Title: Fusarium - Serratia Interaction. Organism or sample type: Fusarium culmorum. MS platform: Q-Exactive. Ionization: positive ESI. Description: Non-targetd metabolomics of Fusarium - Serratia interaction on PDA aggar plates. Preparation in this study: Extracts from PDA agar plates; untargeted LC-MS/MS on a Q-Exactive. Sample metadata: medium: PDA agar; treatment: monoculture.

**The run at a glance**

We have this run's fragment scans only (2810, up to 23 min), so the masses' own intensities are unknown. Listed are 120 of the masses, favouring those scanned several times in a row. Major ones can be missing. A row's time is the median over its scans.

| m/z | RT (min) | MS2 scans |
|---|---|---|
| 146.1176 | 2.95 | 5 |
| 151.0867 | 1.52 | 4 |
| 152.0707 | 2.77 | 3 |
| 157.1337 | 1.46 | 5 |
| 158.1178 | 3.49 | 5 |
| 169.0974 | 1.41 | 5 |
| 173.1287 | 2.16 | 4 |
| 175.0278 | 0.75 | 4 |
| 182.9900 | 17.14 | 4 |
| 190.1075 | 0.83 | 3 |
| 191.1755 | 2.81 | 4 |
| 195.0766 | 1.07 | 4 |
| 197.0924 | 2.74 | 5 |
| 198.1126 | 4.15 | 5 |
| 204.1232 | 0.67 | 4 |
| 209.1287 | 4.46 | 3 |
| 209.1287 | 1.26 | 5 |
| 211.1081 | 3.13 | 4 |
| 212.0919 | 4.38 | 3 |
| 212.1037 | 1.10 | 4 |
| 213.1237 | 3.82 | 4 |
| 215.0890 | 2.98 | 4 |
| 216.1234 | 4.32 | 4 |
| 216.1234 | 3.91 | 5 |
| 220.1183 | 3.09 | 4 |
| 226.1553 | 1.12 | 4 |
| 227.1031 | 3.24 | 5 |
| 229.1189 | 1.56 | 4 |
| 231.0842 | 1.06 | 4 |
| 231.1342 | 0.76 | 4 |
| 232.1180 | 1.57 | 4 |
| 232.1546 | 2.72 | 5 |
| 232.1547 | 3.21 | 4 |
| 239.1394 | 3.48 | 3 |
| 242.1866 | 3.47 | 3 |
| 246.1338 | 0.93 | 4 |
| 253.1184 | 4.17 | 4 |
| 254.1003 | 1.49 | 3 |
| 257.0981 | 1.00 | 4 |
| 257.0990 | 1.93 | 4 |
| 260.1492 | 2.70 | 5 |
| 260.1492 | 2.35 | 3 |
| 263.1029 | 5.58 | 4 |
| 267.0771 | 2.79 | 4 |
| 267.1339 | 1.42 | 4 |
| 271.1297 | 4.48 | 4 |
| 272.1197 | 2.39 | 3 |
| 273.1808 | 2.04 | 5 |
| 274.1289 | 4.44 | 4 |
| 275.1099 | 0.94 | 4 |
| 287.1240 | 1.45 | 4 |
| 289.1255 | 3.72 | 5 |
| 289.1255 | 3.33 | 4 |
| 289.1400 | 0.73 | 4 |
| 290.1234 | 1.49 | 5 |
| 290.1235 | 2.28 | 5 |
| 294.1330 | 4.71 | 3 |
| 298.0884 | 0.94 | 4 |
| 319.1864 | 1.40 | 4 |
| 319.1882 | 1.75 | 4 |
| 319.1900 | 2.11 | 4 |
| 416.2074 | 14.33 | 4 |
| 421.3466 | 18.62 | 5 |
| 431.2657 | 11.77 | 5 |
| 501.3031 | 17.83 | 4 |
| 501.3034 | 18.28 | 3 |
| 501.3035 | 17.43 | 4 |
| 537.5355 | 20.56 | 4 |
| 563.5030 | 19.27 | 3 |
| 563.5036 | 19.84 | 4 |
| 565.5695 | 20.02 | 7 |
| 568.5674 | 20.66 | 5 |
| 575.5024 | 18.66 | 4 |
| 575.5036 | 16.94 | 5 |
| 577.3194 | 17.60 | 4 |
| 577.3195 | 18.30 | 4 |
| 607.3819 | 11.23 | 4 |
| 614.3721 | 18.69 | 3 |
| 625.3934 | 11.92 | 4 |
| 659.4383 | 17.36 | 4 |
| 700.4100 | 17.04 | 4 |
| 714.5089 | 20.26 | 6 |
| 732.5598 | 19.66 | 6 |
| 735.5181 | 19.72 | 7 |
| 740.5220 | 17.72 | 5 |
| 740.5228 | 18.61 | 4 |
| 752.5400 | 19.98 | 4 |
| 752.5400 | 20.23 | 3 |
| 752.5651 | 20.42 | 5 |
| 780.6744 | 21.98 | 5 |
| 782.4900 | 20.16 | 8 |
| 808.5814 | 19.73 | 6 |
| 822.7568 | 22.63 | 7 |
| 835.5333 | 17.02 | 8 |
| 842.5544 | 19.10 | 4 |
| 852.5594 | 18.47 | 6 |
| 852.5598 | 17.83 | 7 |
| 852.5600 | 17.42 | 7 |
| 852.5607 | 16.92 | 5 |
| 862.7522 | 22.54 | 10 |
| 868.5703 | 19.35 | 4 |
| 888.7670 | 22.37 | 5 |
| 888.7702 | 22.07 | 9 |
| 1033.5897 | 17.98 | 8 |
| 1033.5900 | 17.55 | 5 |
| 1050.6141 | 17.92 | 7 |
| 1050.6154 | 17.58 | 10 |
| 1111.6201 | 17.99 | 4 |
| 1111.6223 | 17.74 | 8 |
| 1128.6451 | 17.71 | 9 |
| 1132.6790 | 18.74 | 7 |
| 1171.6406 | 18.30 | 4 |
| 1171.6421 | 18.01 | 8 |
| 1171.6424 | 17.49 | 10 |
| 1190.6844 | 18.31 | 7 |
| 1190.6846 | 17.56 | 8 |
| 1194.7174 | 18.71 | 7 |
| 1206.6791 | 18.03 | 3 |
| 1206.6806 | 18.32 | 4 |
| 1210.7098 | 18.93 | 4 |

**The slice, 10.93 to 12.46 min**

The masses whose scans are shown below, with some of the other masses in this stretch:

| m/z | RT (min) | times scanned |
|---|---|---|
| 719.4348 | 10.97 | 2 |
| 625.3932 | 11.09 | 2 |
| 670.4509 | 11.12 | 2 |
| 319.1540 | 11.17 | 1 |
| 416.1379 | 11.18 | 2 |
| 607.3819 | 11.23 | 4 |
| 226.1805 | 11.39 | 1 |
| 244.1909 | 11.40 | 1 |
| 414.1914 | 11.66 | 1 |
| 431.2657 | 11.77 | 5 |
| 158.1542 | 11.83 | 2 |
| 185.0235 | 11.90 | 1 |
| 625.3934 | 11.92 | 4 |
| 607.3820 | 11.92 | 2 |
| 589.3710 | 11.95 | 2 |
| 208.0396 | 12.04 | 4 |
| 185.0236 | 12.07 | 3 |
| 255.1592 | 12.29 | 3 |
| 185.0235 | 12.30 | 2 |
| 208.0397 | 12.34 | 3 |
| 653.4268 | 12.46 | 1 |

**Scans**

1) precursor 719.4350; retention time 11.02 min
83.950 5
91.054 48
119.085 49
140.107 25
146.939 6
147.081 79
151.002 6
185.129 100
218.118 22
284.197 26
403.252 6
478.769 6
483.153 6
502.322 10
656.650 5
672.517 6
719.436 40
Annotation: Fragments with one fitting formula: 140.107 C8H14NO+, 119.085 C9H11+, 91.054 C7H7+.

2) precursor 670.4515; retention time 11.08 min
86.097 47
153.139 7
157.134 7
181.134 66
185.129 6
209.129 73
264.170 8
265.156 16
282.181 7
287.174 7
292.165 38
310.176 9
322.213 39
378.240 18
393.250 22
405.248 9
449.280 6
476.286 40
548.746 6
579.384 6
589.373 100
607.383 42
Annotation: Fragments with one fitting formula: 157.134 C8H17N2O+, 153.139 C9H17N2+, 86.097 C5H12N+.

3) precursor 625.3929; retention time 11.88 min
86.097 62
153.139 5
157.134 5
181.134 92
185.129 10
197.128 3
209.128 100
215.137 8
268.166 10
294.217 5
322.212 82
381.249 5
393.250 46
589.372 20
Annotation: Ion formula probably C30H53N6O8+.
Peak assignments: 86.097 = C5H12N+; 153.139 = C9H17N2+; 157.134 = C8H17N2O+; 181.134 = C10H17N2O+; 185.129 = C9H17N2O2+; 209.128 = C11H17N2O2+; 268.166 = C13H22N3O3+; 294.217 = C16H28N3O2+; 322.212 = C17H28N3O3+; 589.372 = C30H49N6O6+

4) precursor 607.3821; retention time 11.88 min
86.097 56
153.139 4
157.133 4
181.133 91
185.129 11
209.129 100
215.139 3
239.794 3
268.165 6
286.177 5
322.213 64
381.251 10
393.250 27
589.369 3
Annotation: Ion formula probably C30H51N6O7+.
Chance of each structure for C30H50N6O7 [M+H]+: 0.10 fusahexin, CC(C)CC1NC(=O)C(C)NC(=O)C(CC(C)C)NC(=O)C(CC(C)C)NC(=O)C2CCC3OC(C)C(NC1=O)C(=O)N32; 0.07 CCC(C)C1NC(=O)C2CC=CN2C(=O)C(C(C)O)NC(=O)C(CC(C)C)NC(=O)C(C)NC(=O)C(CC(C)C)NC1=O (in silico); 0.83 other
Peak assignments: 86.097 = C5H12N+; 153.139 = C9H17N2+; 157.133 = C8H17N2O+; 181.133 = C10H17N2O+; 185.129 = C9H17N2O2+; 209.129 = C11H17N2O2+; 268.165 = C13H22N3O3+; 286.177 = C13H24N3O4+; 322.213 = C17H28N3O3+; 381.251 = C19H33N4O4+; 393.250 = C20H33N4O4+

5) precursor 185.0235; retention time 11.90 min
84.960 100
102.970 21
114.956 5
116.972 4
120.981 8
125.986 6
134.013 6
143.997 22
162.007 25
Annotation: Likely calcium adduct ion: CaC5H9N2O3+.

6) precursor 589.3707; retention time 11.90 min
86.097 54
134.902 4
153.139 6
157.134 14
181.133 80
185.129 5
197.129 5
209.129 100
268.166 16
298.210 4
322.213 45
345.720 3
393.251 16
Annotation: Ion formula probably C30H49N6O6+.
Peak assignments: 86.097 = C5H12N+; 153.139 = C9H17N2+; 157.134 = C8H17N2O+; 181.133 = C10H17N2O+; 185.129 = C9H17N2O2+; 197.129 = C10H17N2O2+; 209.129 = C11H17N2O2+; 268.166 = C13H22N3O3+; 322.213 = C17H28N3O3+

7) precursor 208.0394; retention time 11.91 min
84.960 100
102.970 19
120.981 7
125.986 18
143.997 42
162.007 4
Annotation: Likely calcium adduct ion: CaC7H10N3O2+.

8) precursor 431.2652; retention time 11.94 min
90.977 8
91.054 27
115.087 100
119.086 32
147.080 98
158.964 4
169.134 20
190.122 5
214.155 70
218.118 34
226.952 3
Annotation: C23H35N4O4+; most likely C23H34N4O4 as [M+H]+. No structure assigned.
Peak assignments: 91.054 = C7H7+; 115.087 = C5H11N2O+; 119.086 = C9H11+; 147.080 = C10H11O+; 169.134 = C9H17N2O+; 190.122 = C12H16NO+; 214.155 = C10H20N3O2+; 218.118 = C13H16NO2+

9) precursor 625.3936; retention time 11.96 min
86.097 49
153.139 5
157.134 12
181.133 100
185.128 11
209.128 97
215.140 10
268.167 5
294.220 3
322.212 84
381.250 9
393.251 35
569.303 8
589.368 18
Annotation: Ion formula probably C30H53N6O8+.
Peak assignments: 86.097 = C5H12N+; 153.139 = C9H17N2+; 157.134 = C8H17N2O+; 181.133 = C10H17N2O+; 185.128 = C9H17N2O2+; 209.128 = C11H17N2O2+; 215.140 = C10H19N2O3+; 268.167 = C13H22N3O3+; 322.212 = C17H28N3O3+; 381.250 = C19H33N4O4+; 393.251 = C20H33N4O4+

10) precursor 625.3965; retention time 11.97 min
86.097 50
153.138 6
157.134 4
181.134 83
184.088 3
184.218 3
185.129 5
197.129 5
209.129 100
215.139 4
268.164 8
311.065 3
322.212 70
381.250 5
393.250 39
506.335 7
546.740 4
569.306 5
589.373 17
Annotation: Fragments with one fitting formula: 153.138 C9H17N2+, 86.097 C5H12N+. Candidate ion formulas, none certain: C35H53N4O6+, score 0.10.

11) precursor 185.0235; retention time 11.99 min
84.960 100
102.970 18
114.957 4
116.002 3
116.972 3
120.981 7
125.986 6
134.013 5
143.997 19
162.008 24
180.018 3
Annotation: Likely calcium adduct ion: CaC5H9N2O3+.

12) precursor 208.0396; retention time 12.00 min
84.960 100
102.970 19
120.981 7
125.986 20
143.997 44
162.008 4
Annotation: Likely calcium adduct ion: CaC7H10N3O2+.

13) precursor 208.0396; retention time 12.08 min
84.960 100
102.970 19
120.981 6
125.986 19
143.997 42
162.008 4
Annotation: Likely calcium adduct ion: CaC7H10N3O2+.

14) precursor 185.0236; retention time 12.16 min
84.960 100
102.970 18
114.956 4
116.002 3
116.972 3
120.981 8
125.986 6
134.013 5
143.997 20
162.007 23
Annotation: Likely calcium adduct ion: CaC5H9N2O3+.

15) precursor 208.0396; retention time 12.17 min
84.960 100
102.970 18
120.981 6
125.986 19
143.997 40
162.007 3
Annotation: Likely calcium adduct ion: CaC7H10N3O2+.

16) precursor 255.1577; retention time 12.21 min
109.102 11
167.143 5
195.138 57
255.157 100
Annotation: Ion formula probably C12H24NaO4+.
Peak assignments: 109.102 = C8H13+; 167.143 = C11H19O+; 195.138 = C12H19O2+; 255.157 = precursor

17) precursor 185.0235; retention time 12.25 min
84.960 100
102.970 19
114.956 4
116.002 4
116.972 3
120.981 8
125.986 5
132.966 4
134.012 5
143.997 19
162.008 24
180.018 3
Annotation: Likely calcium adduct ion: CaC5H9N2O3+.

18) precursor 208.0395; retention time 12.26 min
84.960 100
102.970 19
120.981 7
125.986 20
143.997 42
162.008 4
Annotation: Likely calcium adduct ion: CaC7H10N3O2+.

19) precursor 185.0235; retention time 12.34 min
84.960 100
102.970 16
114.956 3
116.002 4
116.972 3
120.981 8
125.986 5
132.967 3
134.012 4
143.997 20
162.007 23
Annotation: Likely calcium adduct ion: CaC5H9N2O3+.

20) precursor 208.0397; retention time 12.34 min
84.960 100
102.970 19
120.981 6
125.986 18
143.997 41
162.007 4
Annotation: Likely calcium adduct ion: CaC7H10N3O2+.

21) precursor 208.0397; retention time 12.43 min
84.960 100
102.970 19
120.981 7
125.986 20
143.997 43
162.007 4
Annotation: Likely calcium adduct ion: CaC7H10N3O2+.

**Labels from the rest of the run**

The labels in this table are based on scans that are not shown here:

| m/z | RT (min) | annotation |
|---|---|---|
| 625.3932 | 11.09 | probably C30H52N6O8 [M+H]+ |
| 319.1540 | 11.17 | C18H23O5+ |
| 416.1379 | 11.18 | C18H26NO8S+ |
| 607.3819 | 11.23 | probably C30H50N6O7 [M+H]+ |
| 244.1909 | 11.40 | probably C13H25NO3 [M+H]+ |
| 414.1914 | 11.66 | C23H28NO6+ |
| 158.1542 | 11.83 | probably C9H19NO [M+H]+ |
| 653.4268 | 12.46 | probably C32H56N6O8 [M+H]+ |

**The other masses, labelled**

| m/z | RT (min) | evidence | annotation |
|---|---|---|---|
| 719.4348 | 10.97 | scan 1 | unassigned |
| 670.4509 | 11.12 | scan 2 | unassigned |
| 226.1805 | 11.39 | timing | probably [M+H-H2O]+ of the molecule that gives 244.1909 (C13H25NO3) |
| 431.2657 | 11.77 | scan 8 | probably C23H34N4O4 [M+H]+ |
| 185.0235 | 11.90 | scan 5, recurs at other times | probably a calcium adduct ion (perhaps background, or a peak's tail) |
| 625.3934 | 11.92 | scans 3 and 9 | tentatively C30H53N6O8+ |
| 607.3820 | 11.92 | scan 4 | tentatively C30H51N6O7+ |
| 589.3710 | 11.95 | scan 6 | tentatively C30H49N6O6+ |
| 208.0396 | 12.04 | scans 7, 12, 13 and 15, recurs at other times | probably a calcium adduct ion (perhaps background, or a peak's tail) |
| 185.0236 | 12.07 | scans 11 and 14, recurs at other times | probably a calcium adduct ion (perhaps background, or a peak's tail) |
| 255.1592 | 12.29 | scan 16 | tentatively C12H24NaO4+ |
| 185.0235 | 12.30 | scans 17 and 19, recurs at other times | probably a calcium adduct ion (perhaps background, or a peak's tail) |
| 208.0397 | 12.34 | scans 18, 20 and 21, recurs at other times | probably a calcium adduct ion (perhaps background, or a peak's tail) |

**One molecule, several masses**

- At 11.40 min, 2 masses probably come from one molecule, C13H25NO3: 244.1909 [M+H]+ and 226.1805 [M+H-H2O]+.